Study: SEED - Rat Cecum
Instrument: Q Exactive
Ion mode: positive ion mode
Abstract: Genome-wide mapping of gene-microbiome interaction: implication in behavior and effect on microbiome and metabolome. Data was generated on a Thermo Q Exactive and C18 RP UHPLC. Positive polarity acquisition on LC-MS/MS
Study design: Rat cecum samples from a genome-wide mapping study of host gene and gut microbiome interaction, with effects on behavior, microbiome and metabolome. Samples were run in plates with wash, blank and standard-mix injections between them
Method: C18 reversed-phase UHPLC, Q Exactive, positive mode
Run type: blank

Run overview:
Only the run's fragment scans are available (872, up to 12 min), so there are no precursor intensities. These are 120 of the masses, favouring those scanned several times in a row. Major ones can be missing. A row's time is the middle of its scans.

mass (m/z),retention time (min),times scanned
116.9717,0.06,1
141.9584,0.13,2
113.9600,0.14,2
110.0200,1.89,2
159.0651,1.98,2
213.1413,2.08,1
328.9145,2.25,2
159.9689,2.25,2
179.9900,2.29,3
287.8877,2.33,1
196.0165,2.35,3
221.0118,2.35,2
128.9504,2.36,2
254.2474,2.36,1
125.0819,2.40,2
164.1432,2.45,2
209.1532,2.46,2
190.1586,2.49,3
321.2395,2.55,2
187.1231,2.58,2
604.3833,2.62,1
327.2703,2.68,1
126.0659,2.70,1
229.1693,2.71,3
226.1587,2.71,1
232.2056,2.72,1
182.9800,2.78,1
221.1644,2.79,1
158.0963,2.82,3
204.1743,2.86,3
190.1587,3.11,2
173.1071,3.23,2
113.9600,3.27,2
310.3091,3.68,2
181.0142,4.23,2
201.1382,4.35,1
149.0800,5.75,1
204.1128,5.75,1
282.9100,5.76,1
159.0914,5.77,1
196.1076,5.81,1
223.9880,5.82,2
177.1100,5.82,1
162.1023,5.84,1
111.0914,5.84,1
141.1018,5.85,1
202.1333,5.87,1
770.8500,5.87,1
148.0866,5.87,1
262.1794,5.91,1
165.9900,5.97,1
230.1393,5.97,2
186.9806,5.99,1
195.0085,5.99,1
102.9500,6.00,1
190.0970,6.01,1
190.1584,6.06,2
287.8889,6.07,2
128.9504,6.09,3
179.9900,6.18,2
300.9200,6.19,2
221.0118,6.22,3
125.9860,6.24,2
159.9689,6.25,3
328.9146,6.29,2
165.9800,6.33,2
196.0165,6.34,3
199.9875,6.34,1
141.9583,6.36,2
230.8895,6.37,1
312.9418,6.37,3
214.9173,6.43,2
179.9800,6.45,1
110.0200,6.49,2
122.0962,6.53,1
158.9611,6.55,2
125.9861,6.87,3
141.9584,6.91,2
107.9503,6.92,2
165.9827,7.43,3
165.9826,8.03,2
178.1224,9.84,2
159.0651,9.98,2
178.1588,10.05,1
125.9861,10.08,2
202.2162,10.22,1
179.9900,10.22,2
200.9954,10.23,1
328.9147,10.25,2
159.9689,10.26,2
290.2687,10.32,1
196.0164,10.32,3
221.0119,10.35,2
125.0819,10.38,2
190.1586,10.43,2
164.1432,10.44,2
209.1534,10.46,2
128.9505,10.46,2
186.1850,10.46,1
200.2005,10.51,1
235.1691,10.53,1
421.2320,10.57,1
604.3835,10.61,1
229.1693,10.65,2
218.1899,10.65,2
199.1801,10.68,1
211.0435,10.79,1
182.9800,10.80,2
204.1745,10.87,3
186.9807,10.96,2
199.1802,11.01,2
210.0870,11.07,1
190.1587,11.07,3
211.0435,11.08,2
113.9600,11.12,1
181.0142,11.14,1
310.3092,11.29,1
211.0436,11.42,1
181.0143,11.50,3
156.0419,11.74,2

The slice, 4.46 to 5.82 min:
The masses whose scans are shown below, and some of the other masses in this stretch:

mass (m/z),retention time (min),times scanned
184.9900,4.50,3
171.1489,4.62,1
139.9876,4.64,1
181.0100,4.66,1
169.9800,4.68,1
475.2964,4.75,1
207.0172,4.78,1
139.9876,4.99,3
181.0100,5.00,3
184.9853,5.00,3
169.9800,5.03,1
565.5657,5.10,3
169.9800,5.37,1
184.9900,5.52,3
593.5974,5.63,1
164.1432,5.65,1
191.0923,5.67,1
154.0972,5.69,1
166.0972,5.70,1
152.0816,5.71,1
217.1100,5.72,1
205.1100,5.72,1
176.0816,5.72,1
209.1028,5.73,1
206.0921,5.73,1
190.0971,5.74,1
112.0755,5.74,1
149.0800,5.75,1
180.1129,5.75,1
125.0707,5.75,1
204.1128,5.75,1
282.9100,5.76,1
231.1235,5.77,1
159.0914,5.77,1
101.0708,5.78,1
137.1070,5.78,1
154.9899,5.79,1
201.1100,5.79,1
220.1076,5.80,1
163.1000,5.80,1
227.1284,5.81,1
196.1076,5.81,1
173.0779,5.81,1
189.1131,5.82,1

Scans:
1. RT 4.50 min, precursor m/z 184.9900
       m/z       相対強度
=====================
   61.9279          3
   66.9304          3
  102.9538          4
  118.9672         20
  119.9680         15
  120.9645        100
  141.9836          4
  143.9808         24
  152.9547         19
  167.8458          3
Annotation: Likely inorganic or metal-containing ion. Estimated probability 0.80.

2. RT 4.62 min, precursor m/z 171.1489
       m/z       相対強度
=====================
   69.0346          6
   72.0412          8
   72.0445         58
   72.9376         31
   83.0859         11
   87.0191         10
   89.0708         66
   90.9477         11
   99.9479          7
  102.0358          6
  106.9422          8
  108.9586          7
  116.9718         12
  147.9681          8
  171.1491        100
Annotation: Ion C9H19N2O+, likely [M+H]+ of C9H18N2O; structure open. Estimated probability 0.87.
Peak assignments:
- 171.1491 = precursor
- 89.0708 = C3H9N2O+ (loss of C6H10)
- 83.0859 = C6H11+ (loss of C3H8N2O)
- 72.0445 = C3H6NO+ (loss of C6H13N)

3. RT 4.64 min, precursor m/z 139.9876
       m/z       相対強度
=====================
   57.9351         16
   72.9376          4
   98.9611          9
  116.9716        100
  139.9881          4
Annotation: Likely inorganic or metal-containing ion. Estimated probability 0.80.

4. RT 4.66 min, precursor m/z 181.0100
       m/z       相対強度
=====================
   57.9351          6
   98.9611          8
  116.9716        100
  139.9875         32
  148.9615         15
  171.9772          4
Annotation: Likely inorganic or metal-containing ion. Estimated probability 0.80.

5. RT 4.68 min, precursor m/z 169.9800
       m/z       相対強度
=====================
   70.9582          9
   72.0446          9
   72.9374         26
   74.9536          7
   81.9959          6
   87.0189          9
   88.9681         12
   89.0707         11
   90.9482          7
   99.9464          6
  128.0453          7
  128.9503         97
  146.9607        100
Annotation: Likely inorganic or metal-containing ion. Estimated probability 0.80.

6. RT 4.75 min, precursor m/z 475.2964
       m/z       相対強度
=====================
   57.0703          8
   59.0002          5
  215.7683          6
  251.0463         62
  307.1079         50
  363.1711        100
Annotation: Tentatively bis(2,4-ditert-butylphenyl) hydrogen phosphate, CC(C)(C)c1ccc(OP(=O)(O)Oc2ccc(C(C)(C)C)cc2C(C)(C)C)c(C(C)(C)C)c1 (C28H43O4P, [M+H]+). Estimated probability 0.58. Likely class: Organic phosphoric acids and derivatives.
Structure candidates for C28H43O4P [M+H]+, most likely first:
- bis(2,4-ditert-butylphenyl) hydrogen phosphate, CC(C)(C)c1ccc(OP(=O)(O)Oc2ccc(C(C)(C)C)cc2C(C)(C)C)c(C(C)(C)C)c1, p=58%
- not listed, p=42%
Peak assignments:
- 363.1711 = C20H28O4P+ (loss of C8H16)
- 307.1079 = C16H20O4P+ (loss of C12H24)
- 251.0463 = C12H12O4P+
- 57.0703 = C4H9+

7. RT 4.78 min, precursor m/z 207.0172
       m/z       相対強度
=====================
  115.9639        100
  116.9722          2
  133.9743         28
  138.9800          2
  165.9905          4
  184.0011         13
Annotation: Likely inorganic or metal-containing ion. Estimated probability 0.80.

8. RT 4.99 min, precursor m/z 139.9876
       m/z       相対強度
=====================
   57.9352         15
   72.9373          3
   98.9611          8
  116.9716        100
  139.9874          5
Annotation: Likely inorganic or metal-containing ion. Estimated probability 0.80.

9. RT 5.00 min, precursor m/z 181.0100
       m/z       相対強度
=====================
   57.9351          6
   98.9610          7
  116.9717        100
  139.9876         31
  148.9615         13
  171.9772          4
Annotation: Likely inorganic or metal-containing ion. Estimated probability 0.80.

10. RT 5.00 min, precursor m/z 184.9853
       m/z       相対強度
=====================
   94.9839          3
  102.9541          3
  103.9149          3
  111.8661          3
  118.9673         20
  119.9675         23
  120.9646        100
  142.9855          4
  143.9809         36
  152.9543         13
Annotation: Likely inorganic or metal-containing ion. Estimated probability 0.80.

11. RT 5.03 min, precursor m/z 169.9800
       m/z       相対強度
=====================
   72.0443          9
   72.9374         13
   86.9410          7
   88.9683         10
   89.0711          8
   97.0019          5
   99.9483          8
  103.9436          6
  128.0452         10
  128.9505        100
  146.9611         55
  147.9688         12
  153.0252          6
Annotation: Likely inorganic or metal-containing ion. Estimated probability 0.80.

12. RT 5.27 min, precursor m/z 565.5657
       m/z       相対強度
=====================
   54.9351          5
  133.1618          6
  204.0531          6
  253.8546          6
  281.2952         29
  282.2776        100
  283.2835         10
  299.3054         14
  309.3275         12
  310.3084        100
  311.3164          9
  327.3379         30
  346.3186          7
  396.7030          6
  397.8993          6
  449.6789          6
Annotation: Tentative composition C36H73N2O2+. The call may need more than this one scan.

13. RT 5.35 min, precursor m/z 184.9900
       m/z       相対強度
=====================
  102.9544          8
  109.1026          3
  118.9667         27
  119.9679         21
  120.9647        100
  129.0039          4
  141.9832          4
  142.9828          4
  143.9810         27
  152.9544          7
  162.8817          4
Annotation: Likely inorganic or metal-containing ion. Estimated probability 0.80.

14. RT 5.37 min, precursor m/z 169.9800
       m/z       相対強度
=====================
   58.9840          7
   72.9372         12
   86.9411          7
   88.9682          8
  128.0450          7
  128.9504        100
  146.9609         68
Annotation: Likely inorganic or metal-containing ion. Estimated probability 0.80.

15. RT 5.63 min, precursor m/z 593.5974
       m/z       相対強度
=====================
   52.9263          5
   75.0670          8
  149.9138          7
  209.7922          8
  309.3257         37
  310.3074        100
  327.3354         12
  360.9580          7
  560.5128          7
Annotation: Tentative composition C38H77N2O2+. The call may need more than this one scan.

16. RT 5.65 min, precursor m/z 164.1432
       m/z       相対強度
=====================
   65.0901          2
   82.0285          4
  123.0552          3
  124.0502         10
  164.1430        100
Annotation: Tentative composition C11H18N+.

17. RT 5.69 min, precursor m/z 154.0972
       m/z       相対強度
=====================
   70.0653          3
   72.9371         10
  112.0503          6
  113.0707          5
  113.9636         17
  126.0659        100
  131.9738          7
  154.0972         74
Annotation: Ion C7H12N3O+, likely [M+H]+ of C7H11N3O; structure open. Estimated probability 0.81.
Structure candidates for C7H11N3O [M+H]+, most likely first:
- 4-ethoxy-6-methylpyrimidin-2-amine, CCOc1cc(C)nc(N)n1, p=12%
- not listed, p=88%
Peak assignments:
- 154.0972 = precursor
- 126.0659 = C5H8N3O+ (loss of C2H4)
- 113.0707 = C5H9N2O+ (loss of C2H3N)
- 112.0503 = C4H6N3O+ (loss of C3H6)

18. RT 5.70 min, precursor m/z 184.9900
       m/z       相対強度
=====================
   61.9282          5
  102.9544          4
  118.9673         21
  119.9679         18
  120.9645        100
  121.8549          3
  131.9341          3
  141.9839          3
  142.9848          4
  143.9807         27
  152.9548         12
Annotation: Likely inorganic or metal-containing ion. Estimated probability 0.80.

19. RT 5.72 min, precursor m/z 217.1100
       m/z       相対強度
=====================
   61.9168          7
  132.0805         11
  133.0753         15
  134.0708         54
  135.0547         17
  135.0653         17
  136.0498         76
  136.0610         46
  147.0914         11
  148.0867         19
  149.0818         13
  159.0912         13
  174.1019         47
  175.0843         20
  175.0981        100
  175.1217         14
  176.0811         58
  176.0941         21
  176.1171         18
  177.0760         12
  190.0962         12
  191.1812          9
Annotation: Formula: undetermined. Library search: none.

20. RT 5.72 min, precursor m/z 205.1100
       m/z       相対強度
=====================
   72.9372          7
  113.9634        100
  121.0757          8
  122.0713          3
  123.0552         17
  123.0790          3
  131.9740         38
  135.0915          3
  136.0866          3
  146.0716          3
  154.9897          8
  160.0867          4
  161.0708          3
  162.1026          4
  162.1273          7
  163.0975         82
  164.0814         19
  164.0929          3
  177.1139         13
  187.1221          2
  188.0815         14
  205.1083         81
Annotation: Formula: undetermined. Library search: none.

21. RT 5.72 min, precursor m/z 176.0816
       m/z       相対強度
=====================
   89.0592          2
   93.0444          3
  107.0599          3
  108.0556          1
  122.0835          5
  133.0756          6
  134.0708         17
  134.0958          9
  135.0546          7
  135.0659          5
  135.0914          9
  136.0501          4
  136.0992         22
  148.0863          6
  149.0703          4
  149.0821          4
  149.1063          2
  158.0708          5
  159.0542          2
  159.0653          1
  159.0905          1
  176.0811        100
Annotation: Composition C9H10N3O+; not identified further. Estimated probability 0.99.
Peak assignments:
- 176.0811 = precursor
- 159.0542 = C9H7N2O+ (loss of NH3)
- 158.0708 = C9H8N3+ (loss of H2O)
- 149.0703 = C8H9N2O+ (loss of HCN)
- 148.0863 = C8H10N3+ (loss of CO)
- 136.0501 = C6H6N3O+ (loss of C3H4)
- 135.0546 = C7H7N2O+ (loss of C2H3N)
- 134.0708 = C7H8N3+ (loss of C2H2O)
- 133.0756 = C8H9N2+ (loss of HNCO)
- 122.0835 = C7H10N2+•
- 108.0556 = C5H6N3+ (loss of C4H4O)
- 107.0599 = C6H7N2+ (loss of C3H3NO)
- 93.0444 = C5H5N2+ (loss of C4H5NO)

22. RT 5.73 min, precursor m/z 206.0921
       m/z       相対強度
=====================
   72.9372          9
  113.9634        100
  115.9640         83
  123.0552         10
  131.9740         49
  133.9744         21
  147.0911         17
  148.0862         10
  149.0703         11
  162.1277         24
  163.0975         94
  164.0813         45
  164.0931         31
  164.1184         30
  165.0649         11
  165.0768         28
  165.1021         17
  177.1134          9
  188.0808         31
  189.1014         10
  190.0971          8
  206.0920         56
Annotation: Tentative composition C10H12N3O2+.

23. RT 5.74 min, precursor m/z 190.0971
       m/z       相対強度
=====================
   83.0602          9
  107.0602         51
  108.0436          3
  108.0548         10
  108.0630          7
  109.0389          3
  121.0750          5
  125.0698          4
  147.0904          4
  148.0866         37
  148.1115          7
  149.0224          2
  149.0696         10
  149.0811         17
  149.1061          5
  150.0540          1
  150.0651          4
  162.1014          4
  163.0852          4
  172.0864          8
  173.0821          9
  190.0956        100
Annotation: Neutral losses: H2O to 172.0864, C2H2O to 148.0866. Formula: undetermined. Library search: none.

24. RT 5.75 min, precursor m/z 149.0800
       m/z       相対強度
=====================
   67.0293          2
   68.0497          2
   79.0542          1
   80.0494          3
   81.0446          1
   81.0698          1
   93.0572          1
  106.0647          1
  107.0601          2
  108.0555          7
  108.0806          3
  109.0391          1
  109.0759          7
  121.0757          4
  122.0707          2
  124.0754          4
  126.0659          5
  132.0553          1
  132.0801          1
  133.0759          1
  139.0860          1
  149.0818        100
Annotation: Formula: undetermined. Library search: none.

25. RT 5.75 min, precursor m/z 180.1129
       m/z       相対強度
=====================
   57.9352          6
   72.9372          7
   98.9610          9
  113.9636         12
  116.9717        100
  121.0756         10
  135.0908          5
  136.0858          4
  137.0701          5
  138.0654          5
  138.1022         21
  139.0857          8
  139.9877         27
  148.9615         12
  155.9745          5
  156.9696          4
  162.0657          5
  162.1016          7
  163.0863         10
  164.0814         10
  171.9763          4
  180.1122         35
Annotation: Tentative composition C9H14N3O+. A better scan would help confirm this. Much of the strong signal is not assigned to this ion.

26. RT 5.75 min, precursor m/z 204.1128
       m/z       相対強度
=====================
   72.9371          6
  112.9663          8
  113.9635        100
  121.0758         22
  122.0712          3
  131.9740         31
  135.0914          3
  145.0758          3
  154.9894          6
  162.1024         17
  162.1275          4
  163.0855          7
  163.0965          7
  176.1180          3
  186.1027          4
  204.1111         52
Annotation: Neutral losses: C2H2O to 162.1024. Formula: undetermined. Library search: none.

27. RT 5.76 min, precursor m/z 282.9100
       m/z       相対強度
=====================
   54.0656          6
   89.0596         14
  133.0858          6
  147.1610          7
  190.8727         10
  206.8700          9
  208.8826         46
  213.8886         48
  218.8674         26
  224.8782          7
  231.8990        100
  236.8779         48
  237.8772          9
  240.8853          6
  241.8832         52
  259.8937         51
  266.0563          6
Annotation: Likely inorganic or metal-containing ion. Estimated probability 0.80.

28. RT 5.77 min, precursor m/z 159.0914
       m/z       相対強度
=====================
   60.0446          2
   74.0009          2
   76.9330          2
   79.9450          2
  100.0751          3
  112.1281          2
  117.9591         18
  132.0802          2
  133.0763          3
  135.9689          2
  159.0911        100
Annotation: Composition C10H11N2+; not identified further. This ion alone may not settle the call.

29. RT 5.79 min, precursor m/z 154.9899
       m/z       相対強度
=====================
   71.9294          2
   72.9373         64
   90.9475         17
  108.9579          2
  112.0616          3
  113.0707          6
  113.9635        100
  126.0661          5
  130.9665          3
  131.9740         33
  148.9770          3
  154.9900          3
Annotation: Likely inorganic or metal-containing ion. Estimated probability 0.80.

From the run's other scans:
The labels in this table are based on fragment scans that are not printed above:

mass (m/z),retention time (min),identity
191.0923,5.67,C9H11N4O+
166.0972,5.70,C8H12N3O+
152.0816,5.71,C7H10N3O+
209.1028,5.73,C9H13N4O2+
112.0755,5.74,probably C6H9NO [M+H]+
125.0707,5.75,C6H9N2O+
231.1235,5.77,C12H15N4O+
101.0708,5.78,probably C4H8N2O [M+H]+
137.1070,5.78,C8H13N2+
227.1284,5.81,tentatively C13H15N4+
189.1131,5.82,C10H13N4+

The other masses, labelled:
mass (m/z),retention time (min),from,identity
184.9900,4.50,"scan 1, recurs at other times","probably an inorganic or metal-containing ion (perhaps background, or a peak's tail)"
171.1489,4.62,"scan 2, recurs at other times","probably C9H18N2O [M+H]+ (perhaps background, or a peak's tail)"
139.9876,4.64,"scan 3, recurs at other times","probably an inorganic or metal-containing ion (perhaps background, or a peak's tail)"
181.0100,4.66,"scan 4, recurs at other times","probably an inorganic or metal-containing ion (perhaps background, or a peak's tail)"
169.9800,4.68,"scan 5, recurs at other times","probably an inorganic or metal-containing ion (perhaps background, or a peak's tail)"
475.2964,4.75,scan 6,"tentatively bis(2,4-ditert-butylphenyl) hydrogen phosphate, C28H43O4P [M+H]+, usually a lab contaminant"
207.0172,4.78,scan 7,probably an inorganic or metal-containing ion
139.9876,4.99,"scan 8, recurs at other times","probably an inorganic or metal-containing ion (perhaps background, or a peak's tail)"
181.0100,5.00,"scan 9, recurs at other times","probably an inorganic or metal-containing ion (perhaps background, or a peak's tail)"
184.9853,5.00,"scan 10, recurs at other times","probably an inorganic or metal-containing ion (perhaps background, or a peak's tail)"
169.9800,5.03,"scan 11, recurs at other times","probably an inorganic or metal-containing ion (perhaps background, or a peak's tail)"
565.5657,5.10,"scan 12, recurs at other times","tentatively C36H73N2O2+ (perhaps background, or a peak's tail)"
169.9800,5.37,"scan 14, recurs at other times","probably an inorganic or metal-containing ion (perhaps background, or a peak's tail)"
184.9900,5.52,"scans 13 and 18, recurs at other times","probably an inorganic or metal-containing ion (perhaps background, or a peak's tail)"
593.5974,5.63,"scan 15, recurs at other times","tentatively C38H77N2O2+ (perhaps background, or a peak's tail)"
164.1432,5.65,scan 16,tentatively C11H18N+
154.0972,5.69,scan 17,probably C7H11N3O [M+H]+
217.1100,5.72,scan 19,unknown
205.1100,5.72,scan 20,unknown
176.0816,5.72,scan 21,C9H10N3O+
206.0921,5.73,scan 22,tentatively C10H12N3O2+
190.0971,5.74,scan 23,unknown
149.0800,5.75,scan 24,unknown
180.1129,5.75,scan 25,tentatively C9H14N3O+ (the spectrum may be mixed)
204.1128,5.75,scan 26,unknown
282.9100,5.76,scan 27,probably an inorganic or metal-containing ion
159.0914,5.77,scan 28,probably C10H11N2+
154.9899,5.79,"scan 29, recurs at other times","probably an inorganic or metal-containing ion (perhaps background, or a peak's tail)"
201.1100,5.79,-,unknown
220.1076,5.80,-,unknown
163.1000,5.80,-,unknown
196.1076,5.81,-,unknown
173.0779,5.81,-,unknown